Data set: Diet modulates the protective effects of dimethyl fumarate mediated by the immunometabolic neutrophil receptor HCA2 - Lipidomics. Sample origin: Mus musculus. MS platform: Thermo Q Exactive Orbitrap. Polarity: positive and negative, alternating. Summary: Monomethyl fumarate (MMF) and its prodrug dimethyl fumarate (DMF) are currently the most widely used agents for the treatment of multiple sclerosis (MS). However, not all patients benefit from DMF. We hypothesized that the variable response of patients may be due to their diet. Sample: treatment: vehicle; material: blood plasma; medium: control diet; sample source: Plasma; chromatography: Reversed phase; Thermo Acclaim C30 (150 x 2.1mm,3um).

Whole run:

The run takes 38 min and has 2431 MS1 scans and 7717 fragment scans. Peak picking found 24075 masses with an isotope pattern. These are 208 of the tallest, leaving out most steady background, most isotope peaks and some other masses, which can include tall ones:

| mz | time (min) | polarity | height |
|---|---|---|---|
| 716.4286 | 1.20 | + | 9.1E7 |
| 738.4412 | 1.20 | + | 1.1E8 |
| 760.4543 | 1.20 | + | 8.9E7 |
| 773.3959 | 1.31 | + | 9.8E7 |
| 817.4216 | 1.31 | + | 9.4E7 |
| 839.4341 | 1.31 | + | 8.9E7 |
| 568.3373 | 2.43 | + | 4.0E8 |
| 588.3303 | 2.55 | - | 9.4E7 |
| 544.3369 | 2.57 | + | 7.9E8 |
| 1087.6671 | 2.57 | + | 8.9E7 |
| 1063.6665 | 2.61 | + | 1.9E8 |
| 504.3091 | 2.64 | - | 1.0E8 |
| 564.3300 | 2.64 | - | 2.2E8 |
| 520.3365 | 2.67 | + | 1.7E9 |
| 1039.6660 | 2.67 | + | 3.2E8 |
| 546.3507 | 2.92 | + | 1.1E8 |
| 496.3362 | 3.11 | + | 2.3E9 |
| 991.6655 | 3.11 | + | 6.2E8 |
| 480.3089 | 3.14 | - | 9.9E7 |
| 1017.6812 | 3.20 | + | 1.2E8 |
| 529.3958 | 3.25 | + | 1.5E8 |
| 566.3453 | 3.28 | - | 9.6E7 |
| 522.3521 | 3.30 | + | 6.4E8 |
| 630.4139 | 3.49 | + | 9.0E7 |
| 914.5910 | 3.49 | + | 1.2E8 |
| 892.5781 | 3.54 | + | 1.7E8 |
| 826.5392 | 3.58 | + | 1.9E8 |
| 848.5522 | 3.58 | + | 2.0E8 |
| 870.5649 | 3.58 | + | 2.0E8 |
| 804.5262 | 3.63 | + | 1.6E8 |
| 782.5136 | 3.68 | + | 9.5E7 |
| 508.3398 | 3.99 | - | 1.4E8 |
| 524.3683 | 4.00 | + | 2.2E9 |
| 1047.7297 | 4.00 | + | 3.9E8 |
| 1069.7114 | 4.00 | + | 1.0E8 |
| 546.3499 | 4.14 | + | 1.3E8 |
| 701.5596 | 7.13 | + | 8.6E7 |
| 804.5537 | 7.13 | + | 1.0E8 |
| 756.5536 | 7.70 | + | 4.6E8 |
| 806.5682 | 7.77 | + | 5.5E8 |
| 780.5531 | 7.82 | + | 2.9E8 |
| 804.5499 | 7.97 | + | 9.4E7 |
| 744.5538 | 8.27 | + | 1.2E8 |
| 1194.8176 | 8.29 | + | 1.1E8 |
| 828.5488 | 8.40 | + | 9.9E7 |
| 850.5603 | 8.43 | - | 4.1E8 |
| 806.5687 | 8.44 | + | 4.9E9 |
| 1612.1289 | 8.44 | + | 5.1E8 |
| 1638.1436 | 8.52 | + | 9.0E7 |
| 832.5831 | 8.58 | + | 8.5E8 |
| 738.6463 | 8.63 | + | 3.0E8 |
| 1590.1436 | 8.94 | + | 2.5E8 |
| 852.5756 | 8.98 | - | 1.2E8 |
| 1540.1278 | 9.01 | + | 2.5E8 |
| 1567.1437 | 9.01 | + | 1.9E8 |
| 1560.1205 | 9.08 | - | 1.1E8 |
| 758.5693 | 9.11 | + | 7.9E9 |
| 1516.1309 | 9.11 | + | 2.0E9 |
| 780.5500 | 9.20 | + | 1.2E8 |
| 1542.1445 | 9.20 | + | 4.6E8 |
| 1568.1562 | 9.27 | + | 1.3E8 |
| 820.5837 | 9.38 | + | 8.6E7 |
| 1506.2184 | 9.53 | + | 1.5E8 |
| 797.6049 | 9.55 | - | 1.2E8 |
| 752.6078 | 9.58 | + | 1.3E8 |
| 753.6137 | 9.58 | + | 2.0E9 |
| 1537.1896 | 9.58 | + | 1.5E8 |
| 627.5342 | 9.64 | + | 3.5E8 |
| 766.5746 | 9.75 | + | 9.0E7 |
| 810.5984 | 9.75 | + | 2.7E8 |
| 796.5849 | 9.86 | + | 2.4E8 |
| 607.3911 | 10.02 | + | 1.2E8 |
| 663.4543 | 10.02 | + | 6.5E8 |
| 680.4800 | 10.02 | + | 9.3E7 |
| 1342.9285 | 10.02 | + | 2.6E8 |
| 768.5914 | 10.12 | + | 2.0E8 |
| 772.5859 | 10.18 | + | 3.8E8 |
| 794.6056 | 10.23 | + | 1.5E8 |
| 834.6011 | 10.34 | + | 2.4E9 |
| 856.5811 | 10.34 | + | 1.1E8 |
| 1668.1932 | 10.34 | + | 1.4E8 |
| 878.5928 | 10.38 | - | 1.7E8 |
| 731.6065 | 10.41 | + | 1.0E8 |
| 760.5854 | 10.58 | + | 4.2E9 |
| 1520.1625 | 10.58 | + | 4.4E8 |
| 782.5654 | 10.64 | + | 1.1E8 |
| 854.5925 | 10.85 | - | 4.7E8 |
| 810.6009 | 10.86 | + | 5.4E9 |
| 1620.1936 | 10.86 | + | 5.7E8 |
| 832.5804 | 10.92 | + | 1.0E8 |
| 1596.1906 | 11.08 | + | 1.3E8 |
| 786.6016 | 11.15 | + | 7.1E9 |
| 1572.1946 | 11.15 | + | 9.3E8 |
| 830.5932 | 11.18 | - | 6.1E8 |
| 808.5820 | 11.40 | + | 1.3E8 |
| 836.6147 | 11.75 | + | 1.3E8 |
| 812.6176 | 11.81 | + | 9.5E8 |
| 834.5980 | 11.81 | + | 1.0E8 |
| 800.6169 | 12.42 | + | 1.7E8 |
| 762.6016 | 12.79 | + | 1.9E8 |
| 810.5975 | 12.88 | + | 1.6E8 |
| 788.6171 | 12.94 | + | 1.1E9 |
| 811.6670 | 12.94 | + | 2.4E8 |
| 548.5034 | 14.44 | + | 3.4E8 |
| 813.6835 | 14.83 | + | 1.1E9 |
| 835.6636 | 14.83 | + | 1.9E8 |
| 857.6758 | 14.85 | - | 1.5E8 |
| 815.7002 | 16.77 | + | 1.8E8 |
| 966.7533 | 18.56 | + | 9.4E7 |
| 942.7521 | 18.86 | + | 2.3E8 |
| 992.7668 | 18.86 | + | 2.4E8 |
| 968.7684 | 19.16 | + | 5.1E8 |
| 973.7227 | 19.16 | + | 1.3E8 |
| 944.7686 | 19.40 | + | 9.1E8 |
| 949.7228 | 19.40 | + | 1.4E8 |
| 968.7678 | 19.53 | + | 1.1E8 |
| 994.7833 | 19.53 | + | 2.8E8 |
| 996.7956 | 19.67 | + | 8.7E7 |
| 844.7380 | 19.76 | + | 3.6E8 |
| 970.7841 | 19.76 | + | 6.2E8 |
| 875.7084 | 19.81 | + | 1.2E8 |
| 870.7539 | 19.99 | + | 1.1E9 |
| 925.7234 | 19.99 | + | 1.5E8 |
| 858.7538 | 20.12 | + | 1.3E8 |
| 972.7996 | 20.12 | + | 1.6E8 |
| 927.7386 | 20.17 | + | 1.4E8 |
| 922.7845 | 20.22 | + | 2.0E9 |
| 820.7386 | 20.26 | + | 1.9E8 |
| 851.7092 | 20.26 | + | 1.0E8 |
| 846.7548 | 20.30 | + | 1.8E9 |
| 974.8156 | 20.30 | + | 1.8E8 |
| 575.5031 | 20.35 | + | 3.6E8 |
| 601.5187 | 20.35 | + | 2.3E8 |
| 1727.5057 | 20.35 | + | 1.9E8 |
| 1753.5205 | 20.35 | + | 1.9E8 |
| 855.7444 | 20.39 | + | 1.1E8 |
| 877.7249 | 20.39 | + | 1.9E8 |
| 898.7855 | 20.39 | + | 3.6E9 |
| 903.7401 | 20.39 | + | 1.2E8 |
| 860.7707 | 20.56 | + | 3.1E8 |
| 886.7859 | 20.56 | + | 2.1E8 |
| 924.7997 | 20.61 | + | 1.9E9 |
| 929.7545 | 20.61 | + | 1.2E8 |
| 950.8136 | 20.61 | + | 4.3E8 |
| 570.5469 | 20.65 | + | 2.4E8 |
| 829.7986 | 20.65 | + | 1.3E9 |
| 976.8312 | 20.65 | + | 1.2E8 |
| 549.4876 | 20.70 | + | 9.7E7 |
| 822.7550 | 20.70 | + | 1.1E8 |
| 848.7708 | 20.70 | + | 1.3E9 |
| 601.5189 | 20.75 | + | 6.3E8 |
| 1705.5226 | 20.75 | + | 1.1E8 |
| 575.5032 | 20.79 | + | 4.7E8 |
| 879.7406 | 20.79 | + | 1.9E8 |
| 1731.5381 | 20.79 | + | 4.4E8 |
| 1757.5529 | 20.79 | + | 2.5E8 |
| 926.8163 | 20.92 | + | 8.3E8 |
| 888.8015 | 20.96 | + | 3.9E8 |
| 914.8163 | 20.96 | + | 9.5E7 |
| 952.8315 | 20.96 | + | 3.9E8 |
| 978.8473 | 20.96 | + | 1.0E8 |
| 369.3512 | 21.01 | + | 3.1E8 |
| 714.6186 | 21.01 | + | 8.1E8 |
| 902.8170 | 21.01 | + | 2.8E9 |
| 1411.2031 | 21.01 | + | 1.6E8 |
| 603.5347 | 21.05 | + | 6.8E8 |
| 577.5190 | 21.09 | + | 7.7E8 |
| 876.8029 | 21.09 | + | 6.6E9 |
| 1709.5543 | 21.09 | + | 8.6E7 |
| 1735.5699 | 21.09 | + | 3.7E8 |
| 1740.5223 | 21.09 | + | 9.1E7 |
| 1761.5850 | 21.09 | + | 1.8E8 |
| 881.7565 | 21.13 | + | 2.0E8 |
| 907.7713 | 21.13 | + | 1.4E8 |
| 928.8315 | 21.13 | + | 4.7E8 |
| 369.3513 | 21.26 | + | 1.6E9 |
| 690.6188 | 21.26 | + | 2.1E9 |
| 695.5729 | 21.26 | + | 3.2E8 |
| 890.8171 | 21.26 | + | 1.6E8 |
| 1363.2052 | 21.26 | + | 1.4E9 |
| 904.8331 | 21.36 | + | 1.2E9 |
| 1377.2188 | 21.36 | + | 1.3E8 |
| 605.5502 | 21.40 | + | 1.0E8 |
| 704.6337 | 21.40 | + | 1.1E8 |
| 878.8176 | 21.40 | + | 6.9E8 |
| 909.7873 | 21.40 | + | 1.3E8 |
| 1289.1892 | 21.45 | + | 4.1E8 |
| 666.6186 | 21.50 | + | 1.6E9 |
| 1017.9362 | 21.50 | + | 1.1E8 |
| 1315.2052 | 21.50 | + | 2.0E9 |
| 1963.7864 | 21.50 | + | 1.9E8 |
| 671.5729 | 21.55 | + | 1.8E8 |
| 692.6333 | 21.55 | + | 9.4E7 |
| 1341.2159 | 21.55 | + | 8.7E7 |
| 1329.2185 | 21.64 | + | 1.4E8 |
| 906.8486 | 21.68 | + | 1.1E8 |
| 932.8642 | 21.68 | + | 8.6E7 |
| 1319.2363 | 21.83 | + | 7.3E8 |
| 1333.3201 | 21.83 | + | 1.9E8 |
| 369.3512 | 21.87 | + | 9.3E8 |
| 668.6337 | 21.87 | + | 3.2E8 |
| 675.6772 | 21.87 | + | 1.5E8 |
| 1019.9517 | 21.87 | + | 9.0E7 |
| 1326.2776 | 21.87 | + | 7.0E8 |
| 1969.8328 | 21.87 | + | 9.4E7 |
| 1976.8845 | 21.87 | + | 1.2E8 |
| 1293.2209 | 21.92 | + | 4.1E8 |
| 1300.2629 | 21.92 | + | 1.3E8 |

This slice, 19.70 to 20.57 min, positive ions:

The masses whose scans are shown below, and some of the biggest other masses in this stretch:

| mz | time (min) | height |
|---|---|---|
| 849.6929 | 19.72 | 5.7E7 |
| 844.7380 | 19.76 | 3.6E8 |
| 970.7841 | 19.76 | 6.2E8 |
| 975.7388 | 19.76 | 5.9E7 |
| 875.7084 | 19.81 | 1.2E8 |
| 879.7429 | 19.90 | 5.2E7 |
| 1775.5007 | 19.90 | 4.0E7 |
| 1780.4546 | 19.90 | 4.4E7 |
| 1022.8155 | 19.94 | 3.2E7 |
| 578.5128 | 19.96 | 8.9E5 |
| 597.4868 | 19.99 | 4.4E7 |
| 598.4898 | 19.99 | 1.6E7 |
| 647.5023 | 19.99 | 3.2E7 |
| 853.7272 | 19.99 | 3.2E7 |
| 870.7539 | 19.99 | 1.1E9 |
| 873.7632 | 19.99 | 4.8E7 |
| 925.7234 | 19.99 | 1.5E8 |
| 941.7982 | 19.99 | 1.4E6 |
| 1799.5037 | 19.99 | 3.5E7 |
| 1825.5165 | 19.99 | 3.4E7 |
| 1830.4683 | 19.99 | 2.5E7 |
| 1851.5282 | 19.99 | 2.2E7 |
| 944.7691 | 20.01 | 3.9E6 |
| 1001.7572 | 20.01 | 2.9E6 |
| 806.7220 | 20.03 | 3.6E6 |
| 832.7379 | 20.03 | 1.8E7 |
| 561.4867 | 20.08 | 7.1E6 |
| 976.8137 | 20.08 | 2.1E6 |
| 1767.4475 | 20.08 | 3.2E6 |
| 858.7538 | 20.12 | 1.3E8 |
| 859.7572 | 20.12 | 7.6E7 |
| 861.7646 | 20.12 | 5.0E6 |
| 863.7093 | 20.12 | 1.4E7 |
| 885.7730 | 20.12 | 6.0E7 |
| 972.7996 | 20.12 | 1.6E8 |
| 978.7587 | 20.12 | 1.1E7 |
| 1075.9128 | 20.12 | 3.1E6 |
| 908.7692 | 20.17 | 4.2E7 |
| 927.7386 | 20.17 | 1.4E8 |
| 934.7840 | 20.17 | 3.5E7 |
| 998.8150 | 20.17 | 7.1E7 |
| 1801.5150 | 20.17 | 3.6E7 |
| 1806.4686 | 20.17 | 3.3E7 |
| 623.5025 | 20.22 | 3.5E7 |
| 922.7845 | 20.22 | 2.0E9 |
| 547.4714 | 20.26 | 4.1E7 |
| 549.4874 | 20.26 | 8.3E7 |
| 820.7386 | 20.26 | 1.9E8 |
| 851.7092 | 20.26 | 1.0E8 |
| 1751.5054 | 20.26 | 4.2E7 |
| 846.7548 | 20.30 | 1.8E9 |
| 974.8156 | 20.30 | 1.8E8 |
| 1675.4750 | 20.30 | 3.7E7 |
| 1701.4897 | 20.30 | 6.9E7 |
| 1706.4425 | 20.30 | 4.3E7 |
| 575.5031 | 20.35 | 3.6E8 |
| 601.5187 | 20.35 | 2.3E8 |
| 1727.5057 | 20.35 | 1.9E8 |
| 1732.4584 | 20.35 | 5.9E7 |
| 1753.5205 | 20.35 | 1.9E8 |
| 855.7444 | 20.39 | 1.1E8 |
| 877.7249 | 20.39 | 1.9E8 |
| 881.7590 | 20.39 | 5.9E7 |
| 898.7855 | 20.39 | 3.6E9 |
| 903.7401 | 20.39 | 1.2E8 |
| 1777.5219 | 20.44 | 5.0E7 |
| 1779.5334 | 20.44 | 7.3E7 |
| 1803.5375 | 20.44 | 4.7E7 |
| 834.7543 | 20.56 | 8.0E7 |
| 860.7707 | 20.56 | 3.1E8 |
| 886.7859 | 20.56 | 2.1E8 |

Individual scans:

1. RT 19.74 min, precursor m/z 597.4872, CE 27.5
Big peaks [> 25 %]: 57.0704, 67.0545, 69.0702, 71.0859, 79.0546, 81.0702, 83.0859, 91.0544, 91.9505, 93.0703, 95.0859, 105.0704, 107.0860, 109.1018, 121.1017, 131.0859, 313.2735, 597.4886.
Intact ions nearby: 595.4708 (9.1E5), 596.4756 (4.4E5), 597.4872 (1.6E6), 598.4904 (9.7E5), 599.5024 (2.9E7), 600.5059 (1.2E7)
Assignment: Ion formula C39H65O4+; adduct and structure open. Estimated probability 0.93.
Peaks: 597.4886 C39H65O4+ (precursor); 313.2735 C19H37O3+; 131.0859 C10H11+; 121.1017 C9H13+; 109.1018 C8H13+; 107.0860 C8H11+; 105.0704 C8H9+; 95.0859 C7H11+; 93.0703 C7H9+; 91.0544 C7H7+; 83.0859 C6H11+; 81.0702 C6H9+; 79.0546 C6H7+; 71.0859 C5H11+; 69.0702 C5H9+; 67.0545 C5H7+; 57.0704 C4H9+

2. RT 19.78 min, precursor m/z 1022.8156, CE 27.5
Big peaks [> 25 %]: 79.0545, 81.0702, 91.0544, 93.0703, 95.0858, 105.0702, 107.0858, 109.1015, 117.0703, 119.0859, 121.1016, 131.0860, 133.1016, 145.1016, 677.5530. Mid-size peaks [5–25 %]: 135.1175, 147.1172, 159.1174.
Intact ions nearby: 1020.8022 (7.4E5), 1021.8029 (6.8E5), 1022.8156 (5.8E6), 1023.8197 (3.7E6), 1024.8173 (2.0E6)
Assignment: Best ion formula, uncertain: C67H108NO6+.
Peaks: 677.5530 C45H73O4+; 159.1174 C12H15+; 147.1172 C11H15+; 145.1016 C11H13+; 135.1175 C10H15+; 133.1016 C10H13+; 131.0860 C10H11+; 121.1016 C9H13+; 119.0859 C9H11+; 117.0703 C9H9+; 109.1015 C8H13+; 107.0858 C8H11+; 105.0702 C8H9+; 95.0858 C7H11+; 93.0703 C7H9+; 91.0544 C7H7+; 81.0702 C6H9+; 79.0545 C6H7+

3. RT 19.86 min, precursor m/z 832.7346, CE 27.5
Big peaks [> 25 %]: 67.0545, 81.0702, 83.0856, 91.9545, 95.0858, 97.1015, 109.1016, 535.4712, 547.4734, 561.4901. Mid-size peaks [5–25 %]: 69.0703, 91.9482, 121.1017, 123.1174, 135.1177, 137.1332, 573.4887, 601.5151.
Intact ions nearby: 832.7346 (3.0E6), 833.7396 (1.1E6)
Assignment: [M+NH4]+ of TG 49:3, C52H94O6 (rule-based lipid annotation).
Peaks: 573.4887 C37H65O4+; 561.4901 C36H65O4+; 547.4734 C35H63O4+; 535.4712 C34H63O4+; 137.1332 C10H17+; 135.1177 C10H15+; 123.1174 C9H15+; 121.1017 C9H13+; 109.1016 C8H13+; 97.1015 C7H13+; 95.0858 C7H11+; 83.0856 C6H11+; 81.0702 C6H9+; 69.0703 C5H9+; 67.0545 C5H7+

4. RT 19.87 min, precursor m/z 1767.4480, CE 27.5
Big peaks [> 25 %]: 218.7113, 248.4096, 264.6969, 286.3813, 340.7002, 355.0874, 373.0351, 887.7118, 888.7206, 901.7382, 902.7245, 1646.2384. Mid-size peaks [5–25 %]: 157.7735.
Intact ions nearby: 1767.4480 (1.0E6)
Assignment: Best ion formula, uncertain: C114H192NO12+. This ion alone may not settle the call. Some main peaks are unassigned, so the spectrum may be mixed.

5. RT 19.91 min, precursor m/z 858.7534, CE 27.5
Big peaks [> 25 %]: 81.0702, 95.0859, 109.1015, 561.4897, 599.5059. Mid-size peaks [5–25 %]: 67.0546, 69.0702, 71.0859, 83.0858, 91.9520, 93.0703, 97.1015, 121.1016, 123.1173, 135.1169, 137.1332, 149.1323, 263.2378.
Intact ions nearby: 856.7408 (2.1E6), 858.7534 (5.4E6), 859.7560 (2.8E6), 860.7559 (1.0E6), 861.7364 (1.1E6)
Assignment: Lipid: TG 51:4 (C54H96O6, [M+NH4]+). Sum composition; the individual chains are not resolved.
Peaks: 599.5059 C39H67O4+; 561.4897 C36H65O4+; 263.2378 C18H31O+; 149.1323 C11H17+; 137.1332 C10H17+; 135.1169 C10H15+; 123.1173 C9H15+; 121.1016 C9H13+; 109.1015 C8H13+; 97.1015 C7H13+; 95.0859 C7H11+; 93.0703 C7H9+; 83.0858 C6H11+; 81.0702 C6H9+; 71.0859 C5H11+; 69.0702 C5H9+; 67.0546 C5H7+

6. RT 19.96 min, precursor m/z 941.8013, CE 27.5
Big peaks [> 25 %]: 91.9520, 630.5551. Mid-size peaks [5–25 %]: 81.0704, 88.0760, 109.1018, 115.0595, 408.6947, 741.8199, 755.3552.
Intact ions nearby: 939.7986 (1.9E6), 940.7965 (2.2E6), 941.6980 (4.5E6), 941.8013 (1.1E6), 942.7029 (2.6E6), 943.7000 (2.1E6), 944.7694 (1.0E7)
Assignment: Low-mass fragments fit 109.1018 C8H13+, 88.0760 C4H10NO+, 81.0704 C6H9+. No formula scored well. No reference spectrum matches. The spectrum may be mixed.

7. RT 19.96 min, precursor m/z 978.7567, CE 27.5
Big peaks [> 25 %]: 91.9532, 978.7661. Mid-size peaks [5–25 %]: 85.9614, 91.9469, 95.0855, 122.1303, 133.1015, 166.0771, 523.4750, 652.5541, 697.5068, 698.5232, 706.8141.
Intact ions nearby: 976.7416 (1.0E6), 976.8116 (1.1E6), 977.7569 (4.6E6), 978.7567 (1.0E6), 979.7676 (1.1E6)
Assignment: Best ion formula, uncertain: C63H102NaO6+. The selected precursor is its M+1 isotope peak.

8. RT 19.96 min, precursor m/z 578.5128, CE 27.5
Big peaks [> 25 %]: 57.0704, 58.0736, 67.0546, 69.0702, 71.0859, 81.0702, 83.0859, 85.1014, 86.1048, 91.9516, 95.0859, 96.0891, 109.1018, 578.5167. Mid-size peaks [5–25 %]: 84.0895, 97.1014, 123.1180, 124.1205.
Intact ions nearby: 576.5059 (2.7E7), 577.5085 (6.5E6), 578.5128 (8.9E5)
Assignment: Ion formula C36H68NO4+; adduct and structure open. This ion alone may not settle the call. Estimated probability 0.95.
Peaks: 578.5167 C36H68NO4+ (precursor); 123.1180 C9H15+; 109.1018 C8H13+; 97.1014 C7H13+; 95.0859 C7H11+; 85.1014 C6H13+; 83.0859 C6H11+; 81.0702 C6H9+; 71.0859 C5H11+; 69.0702 C5H9+; 67.0546 C5H7+; 57.0704 C4H9+

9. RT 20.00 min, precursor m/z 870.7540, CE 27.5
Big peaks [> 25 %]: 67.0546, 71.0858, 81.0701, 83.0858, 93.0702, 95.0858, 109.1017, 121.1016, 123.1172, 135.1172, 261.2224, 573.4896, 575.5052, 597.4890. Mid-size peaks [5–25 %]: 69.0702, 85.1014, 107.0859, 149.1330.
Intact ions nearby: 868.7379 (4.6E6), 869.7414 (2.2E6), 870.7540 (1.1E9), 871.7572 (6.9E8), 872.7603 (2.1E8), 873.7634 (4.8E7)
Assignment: Lipid: TG 52:5 (C55H96O6, [M+NH4]+). Only the total of carbons and double bonds is known.
Peaks: 597.4890 C39H65O4+; 575.5052 C37H67O4+; 573.4896 C37H65O4+; 261.2224 C18H29O+; 149.1330 C11H17+; 135.1172 C10H15+; 123.1172 C9H15+; 121.1016 C9H13+; 109.1017 C8H13+; 107.0859 C8H11+; 95.0858 C7H11+; 93.0702 C7H9+; 85.1014 C6H13+; 83.0858 C6H11+; 81.0701 C6H9+; 71.0858 C5H11+; 69.0702 C5H9+; 67.0546 C5H7+

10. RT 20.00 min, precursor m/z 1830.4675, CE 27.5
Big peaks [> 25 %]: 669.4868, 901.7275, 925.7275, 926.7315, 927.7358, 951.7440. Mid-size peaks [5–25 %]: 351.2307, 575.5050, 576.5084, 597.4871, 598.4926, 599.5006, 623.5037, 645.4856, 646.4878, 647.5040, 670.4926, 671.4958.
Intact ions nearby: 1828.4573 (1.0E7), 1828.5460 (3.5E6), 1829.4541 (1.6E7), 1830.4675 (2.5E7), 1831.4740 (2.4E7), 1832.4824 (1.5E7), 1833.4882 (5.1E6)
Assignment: Best ion formula, uncertain: C120H197O12+. This ion alone may not settle the call. Some main peaks are unassigned, so the spectrum may be mixed.

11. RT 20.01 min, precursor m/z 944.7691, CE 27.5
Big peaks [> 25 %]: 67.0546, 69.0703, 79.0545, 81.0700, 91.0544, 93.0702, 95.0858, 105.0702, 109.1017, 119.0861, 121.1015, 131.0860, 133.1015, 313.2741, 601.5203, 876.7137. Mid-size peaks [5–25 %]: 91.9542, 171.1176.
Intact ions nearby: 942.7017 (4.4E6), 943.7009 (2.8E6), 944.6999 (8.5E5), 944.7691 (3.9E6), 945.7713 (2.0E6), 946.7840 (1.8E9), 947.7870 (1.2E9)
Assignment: Ion formula C61H102NO6+; adduct and structure open. Estimated probability 1.00. Likely class: Glycerolipids.
Peaks: 876.7137 C56H94NO6+ (C5H8 lost); 601.5203 C39H69O4+; 313.2741 C19H37O3+; 171.1176 C13H15+; 133.1015 C10H13+; 131.0860 C10H11+; 121.1015 C9H13+; 119.0861 C9H11+; 109.1017 C8H13+; 105.0702 C8H9+; 95.0858 C7H11+; 93.0702 C7H9+; 91.0544 C7H7+; 81.0700 C6H9+; 79.0545 C6H7+; 69.0703 C5H9+; 67.0546 C5H7+

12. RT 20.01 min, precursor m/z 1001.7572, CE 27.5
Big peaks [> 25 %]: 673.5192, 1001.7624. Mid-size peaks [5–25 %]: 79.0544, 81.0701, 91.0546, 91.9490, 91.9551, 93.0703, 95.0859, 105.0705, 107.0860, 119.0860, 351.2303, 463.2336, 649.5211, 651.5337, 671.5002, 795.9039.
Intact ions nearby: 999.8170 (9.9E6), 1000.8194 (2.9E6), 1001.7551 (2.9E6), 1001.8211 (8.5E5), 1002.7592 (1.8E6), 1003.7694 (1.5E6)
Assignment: Best ion formula, uncertain: C65H102NaO6+.
Peaks: 1001.7624 C65H102NaO6+ (precursor); 119.0860 C9H11+; 107.0860 C8H11+; 105.0705 C8H9+; 95.0859 C7H11+; 93.0703 C7H9+; 91.0546 C7H7+; 81.0701 C6H9+; 79.0544 C6H7+

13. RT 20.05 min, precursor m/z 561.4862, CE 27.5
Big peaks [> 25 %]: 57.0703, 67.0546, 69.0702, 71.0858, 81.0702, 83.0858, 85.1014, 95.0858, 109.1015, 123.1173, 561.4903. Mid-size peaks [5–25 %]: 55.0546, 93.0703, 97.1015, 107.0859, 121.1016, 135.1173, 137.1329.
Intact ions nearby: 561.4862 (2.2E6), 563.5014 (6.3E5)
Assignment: Ion formula C36H65O4+; adduct and structure open. Estimated probability 1.00.
Peaks: 561.4903 C36H65O4+ (precursor); 137.1329 C10H17+; 135.1173 C10H15+; 123.1173 C9H15+; 121.1016 C9H13+; 109.1015 C8H13+; 107.0859 C8H11+; 97.1015 C7H13+; 95.0858 C7H11+; 93.0703 C7H9+; 85.1014 C6H13+; 83.0858 C6H11+; 81.0702 C6H9+; 71.0858 C5H11+; 69.0702 C5H9+; 67.0546 C5H7+; 57.0703 C4H9+; 55.0546 C4H7+

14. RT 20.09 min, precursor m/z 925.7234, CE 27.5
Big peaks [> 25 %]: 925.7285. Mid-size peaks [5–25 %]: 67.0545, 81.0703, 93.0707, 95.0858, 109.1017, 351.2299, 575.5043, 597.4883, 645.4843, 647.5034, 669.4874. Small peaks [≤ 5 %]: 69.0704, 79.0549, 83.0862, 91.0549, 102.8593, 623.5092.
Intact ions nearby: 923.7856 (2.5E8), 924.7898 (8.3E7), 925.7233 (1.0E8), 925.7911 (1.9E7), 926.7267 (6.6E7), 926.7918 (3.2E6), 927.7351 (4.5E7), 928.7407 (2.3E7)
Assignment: Likely formula C59H98O6 ([M+Na]+, ion C59H98NaO6+). Estimated probability 0.93. Likely class: Glycerolipids.
Peaks: 925.7285 C59H98NaO6+ (precursor); 669.4874 C43H66NaO4+; 645.4843 C41H66NaO4+; 623.5092 C41H67O4+; 351.2299 C22H32NaO2+; 109.1017 C8H13+; 95.0858 C7H11+; 93.0707 C7H9+; 91.0549 C7H7+; 83.0862 C6H11+; 81.0703 C6H9+; 79.0549 C6H7+; 69.0704 C5H9+; 67.0545 C5H7+

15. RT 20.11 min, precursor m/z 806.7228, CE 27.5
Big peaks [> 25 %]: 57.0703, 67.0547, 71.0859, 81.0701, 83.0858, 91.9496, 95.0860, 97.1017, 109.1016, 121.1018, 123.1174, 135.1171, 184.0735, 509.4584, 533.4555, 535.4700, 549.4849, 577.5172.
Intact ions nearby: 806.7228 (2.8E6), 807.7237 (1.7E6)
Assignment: [M+NH4]+ of TG 47:2, C50H92O6 (rule-based lipid annotation). Only the total of carbons and double bonds is known.
Peaks: 577.5172 C37H69O4+; 535.4700 C34H63O4+; 533.4555 C34H61O4+; 509.4584 C32H61O4+; 135.1171 C10H15+; 123.1174 C9H15+; 121.1018 C9H13+; 109.1016 C8H13+; 97.1017 C7H13+; 95.0860 C7H11+; 83.0858 C6H11+; 81.0701 C6H9+; 71.0859 C5H11+; 67.0547 C5H7+; 57.0703 C4H9+

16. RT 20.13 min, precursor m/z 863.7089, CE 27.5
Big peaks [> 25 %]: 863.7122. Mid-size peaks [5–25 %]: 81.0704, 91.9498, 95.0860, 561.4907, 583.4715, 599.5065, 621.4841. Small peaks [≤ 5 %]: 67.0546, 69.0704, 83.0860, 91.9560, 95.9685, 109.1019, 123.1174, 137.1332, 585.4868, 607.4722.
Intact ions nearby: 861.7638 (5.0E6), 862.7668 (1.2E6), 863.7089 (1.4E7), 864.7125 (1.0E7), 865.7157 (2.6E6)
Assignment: This mass peaks at the same time as that of scan 5, and the two masses fit one molecule, C54H96O6, as [M+NH4]+ there and [M+Na]+ here. That would make the ion C54H96NaO6+.
Peaks: 863.7122 C54H96NaO6+ (precursor); 621.4841 C39H66NaO4+; 607.4722 C38H64NaO4+; 137.1332 C10H17+; 123.1174 C9H15+; 109.1019 C8H13+; 95.0860 C7H11+; 83.0860 C6H11+; 81.0704 C6H9+; 69.0704 C5H9+; 67.0546 C5H7+

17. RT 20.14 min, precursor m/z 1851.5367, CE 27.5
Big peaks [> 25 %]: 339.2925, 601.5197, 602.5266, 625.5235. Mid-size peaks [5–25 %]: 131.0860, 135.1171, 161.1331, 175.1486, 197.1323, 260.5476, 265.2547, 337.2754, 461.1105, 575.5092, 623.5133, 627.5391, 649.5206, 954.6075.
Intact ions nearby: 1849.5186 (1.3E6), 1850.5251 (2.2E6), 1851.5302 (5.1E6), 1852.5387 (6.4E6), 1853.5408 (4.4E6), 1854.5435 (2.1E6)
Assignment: Best ion formula, uncertain: C120H204NO12+. This ion alone may not settle the call. Some main peaks are unassigned, so the spectrum may be mixed.

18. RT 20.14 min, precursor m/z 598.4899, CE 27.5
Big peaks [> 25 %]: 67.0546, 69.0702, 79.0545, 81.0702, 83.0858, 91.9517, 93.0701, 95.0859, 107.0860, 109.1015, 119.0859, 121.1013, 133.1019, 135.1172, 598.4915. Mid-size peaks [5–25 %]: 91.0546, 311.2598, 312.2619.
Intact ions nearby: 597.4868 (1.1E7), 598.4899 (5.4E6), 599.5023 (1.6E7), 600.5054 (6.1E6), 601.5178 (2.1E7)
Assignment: Best ion formula, uncertain: C39H65O4+. The selected precursor is its M+1 isotope peak. Estimated probability 0.63.

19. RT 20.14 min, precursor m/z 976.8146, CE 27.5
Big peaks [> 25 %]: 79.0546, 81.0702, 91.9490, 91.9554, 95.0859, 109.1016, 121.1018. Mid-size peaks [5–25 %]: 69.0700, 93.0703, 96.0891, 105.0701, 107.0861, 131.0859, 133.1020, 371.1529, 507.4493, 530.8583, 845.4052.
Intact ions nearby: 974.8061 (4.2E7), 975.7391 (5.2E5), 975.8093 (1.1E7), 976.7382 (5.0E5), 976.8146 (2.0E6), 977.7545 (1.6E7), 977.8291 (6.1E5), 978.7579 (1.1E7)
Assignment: Low-mass fragments fit 133.1020 C10H13+, 131.0859 C10H11+, 121.1018 C9H13+, 109.1016 C8H13+, 107.0861 C8H11+, 105.0701 C8H9+, 95.0859 C7H11+, 93.0703 C7H9+, 81.0702 C6H9+, 79.0546 C6H7+, 69.0700 C5H9+. No formula scored well. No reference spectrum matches.

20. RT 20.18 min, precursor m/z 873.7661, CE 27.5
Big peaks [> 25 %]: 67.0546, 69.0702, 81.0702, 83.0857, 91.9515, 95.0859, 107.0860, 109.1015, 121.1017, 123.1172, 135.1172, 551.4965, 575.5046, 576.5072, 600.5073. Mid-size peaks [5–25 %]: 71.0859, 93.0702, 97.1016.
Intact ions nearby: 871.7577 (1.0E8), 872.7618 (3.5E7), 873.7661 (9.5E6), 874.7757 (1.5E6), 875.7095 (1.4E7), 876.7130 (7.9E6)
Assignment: Ion formula C54H101N2O6+; adduct and structure open. This ion alone may not settle the call. Estimated probability 0.95.
Peaks: 135.1172 C10H15+; 123.1172 C9H15+; 121.1017 C9H13+; 109.1015 C8H13+; 107.0860 C8H11+; 97.1016 C7H13+; 95.0859 C7H11+; 93.0702 C7H9+; 83.0857 C6H11+; 81.0702 C6H9+; 71.0859 C5H11+; 69.0702 C5H9+; 67.0546 C5H7+

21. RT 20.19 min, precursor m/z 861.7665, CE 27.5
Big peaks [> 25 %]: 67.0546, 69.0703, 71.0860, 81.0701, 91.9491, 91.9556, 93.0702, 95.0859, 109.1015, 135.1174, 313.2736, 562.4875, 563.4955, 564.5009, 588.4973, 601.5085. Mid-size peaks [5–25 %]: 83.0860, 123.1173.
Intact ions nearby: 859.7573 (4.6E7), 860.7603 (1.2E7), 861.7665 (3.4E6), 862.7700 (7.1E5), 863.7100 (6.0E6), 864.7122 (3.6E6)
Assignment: Best ion formula, uncertain: C53H101N2O6+. This ion alone may not settle the call. Estimated probability 0.87.
Peaks: 588.4973 C37H66NO4+; 564.5009 C35H66NO4+; 562.4875 C35H64NO4+; 313.2736 C19H37O3+; 135.1174 C10H15+; 123.1173 C9H15+; 109.1015 C8H13+; 95.0859 C7H11+; 93.0702 C7H9+; 83.0860 C6H11+; 81.0701 C6H9+; 71.0860 C5H11+; 69.0703 C5H9+; 67.0546 C5H7+

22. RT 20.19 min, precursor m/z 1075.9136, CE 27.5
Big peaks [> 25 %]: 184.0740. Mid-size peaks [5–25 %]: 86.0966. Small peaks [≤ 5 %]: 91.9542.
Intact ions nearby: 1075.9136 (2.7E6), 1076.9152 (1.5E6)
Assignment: Tentatively CCCCCC=CCC=CCCCCCCCCCCCC(=O)NC(COP(=O)([O-])OCC[N+](C)(C)C)C(C=CCCCCCCCCCCCCC)OC(=O)CCCCCCCCCC=CCCCCCCCC or a related isomer (C65H123N2O7P, [M+H]+). Estimated probability 0.51.
Peaks: 184.0740 C5H15NO4P+; 86.0966 C5H12N+

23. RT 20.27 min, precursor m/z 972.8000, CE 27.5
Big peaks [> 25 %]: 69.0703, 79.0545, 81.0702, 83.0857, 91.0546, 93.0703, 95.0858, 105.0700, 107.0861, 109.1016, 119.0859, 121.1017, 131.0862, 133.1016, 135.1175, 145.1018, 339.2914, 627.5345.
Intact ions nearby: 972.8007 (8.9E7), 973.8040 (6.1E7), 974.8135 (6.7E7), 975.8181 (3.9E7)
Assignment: triacylglycerol; TG 60:10; C63H102O6; [M+NH4]+. Only the total of carbons and double bonds is known.
Peaks: 627.5345 C41H71O4+; 339.2914 C21H39O3+; 145.1018 C11H13+; 135.1175 C10H15+; 133.1016 C10H13+; 131.0862 C10H11+; 121.1017 C9H13+; 119.0859 C9H11+; 109.1016 C8H13+; 107.0861 C8H11+; 105.0700 C8H9+; 95.0858 C7H11+; 93.0703 C7H9+; 91.0546 C7H7+; 83.0857 C6H11+; 81.0702 C6H9+; 79.0545 C6H7+; 69.0703 C5H9+

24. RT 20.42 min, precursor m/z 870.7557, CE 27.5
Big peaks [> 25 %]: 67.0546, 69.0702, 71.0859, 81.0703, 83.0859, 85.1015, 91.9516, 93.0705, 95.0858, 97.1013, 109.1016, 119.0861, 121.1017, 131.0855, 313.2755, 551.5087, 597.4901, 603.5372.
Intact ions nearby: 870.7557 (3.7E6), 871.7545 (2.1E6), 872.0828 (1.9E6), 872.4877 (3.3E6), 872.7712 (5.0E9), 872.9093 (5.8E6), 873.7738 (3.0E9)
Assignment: Best ion formula, uncertain: C55H100NO6+. Estimated probability 0.77.
Peaks: 603.5372 C39H71O4+; 597.4901 C39H65O4+; 313.2755 C19H37O3+; 131.0855 C10H11+; 121.1017 C9H13+; 119.0861 C9H11+; 109.1016 C8H13+; 97.1013 C7H13+; 95.0858 C7H11+; 93.0705 C7H9+; 85.1015 C6H13+; 83.0859 C6H11+; 81.0703 C6H9+; 71.0859 C5H11+; 69.0702 C5H9+; 67.0546 C5H7+

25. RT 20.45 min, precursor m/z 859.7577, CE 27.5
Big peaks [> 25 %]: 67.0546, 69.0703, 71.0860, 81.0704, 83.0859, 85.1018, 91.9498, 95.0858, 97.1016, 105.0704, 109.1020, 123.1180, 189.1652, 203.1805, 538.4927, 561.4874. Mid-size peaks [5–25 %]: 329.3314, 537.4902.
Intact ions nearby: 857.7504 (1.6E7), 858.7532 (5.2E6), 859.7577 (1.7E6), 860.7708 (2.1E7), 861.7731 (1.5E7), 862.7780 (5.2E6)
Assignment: Best ion formula, uncertain: C54H100NO6+. The selected precursor is its M+1 isotope peak. Estimated probability 0.79.

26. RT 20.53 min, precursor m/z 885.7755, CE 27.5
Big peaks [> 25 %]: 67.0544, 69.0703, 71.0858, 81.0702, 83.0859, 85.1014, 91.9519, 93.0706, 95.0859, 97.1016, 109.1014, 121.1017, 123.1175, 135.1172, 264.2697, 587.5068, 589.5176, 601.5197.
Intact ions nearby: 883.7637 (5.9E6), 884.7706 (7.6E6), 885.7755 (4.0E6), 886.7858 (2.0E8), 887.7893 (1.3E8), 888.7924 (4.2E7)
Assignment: Ion formula C56H102NO6+; adduct and structure open. Estimated probability 0.97. Likely class: Glycerolipids. The selected precursor is its M+1 isotope peak.

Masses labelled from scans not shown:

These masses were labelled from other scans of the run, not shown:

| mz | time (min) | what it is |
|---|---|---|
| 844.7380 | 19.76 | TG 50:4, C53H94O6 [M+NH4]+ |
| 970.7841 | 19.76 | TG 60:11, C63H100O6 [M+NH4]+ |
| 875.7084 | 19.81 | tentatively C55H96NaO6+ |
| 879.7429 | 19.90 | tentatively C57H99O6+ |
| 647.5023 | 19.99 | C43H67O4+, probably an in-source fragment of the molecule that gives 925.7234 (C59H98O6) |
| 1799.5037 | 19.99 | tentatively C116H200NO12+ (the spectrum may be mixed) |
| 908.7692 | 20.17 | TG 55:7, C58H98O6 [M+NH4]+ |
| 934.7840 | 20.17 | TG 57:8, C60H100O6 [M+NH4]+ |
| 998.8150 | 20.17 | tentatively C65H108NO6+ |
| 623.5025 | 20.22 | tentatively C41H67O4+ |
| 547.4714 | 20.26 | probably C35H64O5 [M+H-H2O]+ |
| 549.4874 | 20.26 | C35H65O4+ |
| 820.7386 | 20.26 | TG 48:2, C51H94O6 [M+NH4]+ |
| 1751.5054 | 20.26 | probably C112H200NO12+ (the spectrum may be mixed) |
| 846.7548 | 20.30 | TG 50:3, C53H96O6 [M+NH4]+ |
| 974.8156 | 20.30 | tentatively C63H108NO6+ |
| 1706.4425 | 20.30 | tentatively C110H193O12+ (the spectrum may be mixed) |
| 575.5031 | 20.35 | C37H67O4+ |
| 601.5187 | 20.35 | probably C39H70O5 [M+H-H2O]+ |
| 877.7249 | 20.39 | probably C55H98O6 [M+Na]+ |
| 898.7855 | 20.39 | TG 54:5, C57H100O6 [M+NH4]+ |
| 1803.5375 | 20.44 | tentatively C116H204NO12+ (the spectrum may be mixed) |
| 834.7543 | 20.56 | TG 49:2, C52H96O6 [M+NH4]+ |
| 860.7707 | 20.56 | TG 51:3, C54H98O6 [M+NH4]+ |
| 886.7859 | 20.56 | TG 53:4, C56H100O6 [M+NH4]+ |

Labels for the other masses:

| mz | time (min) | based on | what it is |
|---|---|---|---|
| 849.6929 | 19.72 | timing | probably [M+Na]+ of the molecule that gives 844.7380 (TG 50:4) |
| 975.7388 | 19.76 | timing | probably [M+Na]+ of the molecule that gives 970.7841 (TG 60:11) |
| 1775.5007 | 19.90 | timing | probably [2M+NH4]+ of the molecule that gives 879.7429 (tentatively C57H98O6) |
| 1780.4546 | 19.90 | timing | probably [2M+Na]+ of the molecule that gives 879.7429 (tentatively C57H98O6) |
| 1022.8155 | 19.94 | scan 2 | tentatively C67H108NO6+ |
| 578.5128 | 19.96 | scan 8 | probably C36H68NO4+ |
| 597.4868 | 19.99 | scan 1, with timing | C39H65O4+, probably an in-source fragment of the molecule that gives 870.7539 (TG 52:5) |
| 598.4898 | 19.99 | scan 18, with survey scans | probably an isotope peak of 597.4868 |
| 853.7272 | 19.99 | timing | probably [M+H]+ of the molecule that gives 870.7539 (TG 52:5) |
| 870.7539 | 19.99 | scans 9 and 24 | TG 52:5, C55H96O6 [M+NH4]+ |
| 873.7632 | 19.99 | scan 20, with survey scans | probably an isotope peak of 870.7539, and not the ion that its scan alone suggests |
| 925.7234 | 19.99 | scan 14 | probably C59H98O6 [M+Na]+ |
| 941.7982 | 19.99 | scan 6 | no label |
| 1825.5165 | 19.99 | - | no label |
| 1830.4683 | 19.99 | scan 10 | tentatively C120H197O12+ (the spectrum may be mixed) |
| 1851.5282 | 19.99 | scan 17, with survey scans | probably an isotope peak of 1849.5203, and not the ion that its scan alone suggests |
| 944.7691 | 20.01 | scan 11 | C61H102NO6+ |
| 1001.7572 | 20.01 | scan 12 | tentatively C65H102NaO6+ |
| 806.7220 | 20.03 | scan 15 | TG 47:2, C50H92O6 [M+NH4]+ |
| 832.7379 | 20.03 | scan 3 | TG 49:3, C52H94O6 [M+NH4]+ |
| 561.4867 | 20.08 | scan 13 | C36H65O4+ |
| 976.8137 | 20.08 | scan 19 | no label |
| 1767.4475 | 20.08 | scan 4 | tentatively C114H192NO12+ (the spectrum may be mixed) |
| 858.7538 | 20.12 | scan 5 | TG 51:4, C54H96O6 [M+NH4]+ |
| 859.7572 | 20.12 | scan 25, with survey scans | probably an isotope peak of 858.7538 |
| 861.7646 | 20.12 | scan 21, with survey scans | probably an isotope peak of 858.7538, and not the ion that its scan alone suggests |
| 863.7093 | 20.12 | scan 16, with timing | probably [M+Na]+ of the molecule that gives 858.7538 (TG 51:4) |
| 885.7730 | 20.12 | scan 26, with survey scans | probably an isotope peak of 884.7695 |
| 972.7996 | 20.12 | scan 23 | TG 60:10, C63H102O6 [M+NH4]+ |
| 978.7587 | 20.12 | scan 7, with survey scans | probably an isotope peak of 977.7543 |
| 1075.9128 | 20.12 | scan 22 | tentatively CCCCCC=CCC=CCCCCCCCCCCCC(=O)NC(COP(=O)([O-])OCC[N+](C)(C)C)C(C=CCCCCCCCCCCCCC)OC(=O)CCCCCCCCCC=CCCCCCCCC or an isomer, C65H123N2O7P [M+H]+ |
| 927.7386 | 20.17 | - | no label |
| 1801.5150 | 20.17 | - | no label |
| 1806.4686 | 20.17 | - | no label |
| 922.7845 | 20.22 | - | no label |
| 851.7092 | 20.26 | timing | probably [M+Na]+ of the molecule that gives 846.7548 (TG 50:3) |
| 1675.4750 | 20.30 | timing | probably [2M+NH4]+ of the molecule that gives 846.7548 (TG 50:3) |
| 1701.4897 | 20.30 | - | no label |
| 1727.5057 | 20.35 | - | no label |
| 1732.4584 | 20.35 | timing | probably [2M+Na]+ of the molecule that gives 877.7249 (C55H98O6) |
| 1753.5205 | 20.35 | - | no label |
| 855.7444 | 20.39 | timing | probably [M+H]+ of the molecule that gives 877.7249 (C55H98O6) |
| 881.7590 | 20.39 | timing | probably [M+H]+ of the molecule that gives 898.7855 (TG 54:5) |
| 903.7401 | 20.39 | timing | probably [M+Na]+ of the molecule that gives 898.7855 (TG 54:5) |
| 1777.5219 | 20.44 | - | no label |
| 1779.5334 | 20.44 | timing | probably [2M+NH4]+ of the molecule that gives 898.7855 (TG 54:5) |

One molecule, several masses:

- At 19.76 min, 2 masses probably come from one molecule, TG 60:11 (C63H100O6): 970.7841 [M+NH4]+ and 975.7388 [M+Na]+.
- At 19.76 min, 2 masses probably come from one molecule, TG 50:4 (C53H94O6): 844.7380 [M+NH4]+ and 849.6929 [M+Na]+.
- At 19.90 min, 3 masses probably come from one molecule, C57H98O6: 879.7429 [M+H]+, 1780.4546 [2M+Na]+ and 1775.5007 [2M+NH4]+.
- At 19.99 min, 3 masses probably come from one molecule, TG 52:5 (C55H96O6): 870.7539 [M+NH4]+, 853.7272 [M+H]+ and 597.4868 fragment.
- At 19.99 min, 2 masses probably come from one molecule, C59H98O6: 925.7234 [M+Na]+ and 647.5023 fragment.
- At 20.12 min, 2 masses probably come from one molecule, TG 51:4 (C54H96O6): 858.7538 [M+NH4]+ and 863.7093 [M+Na]+.
- At 20.30 min, 3 masses probably come from one molecule, TG 50:3 (C53H96O6): 846.7548 [M+NH4]+, 851.7092 [M+Na]+ and 1675.4750 [2M+NH4]+.
- At 20.39 min, 4 masses probably come from one molecule, TG 54:5 (C57H100O6): 898.7855 [M+NH4]+, 881.7590 [M+H]+, 903.7401 [M+Na]+ and 1779.5334 [2M+NH4]+.
- At 20.39 min, 3 masses probably come from one molecule, C55H98O6: 877.7249 [M+Na]+, 855.7444 [M+H]+ and 1732.4584 [2M+Na]+.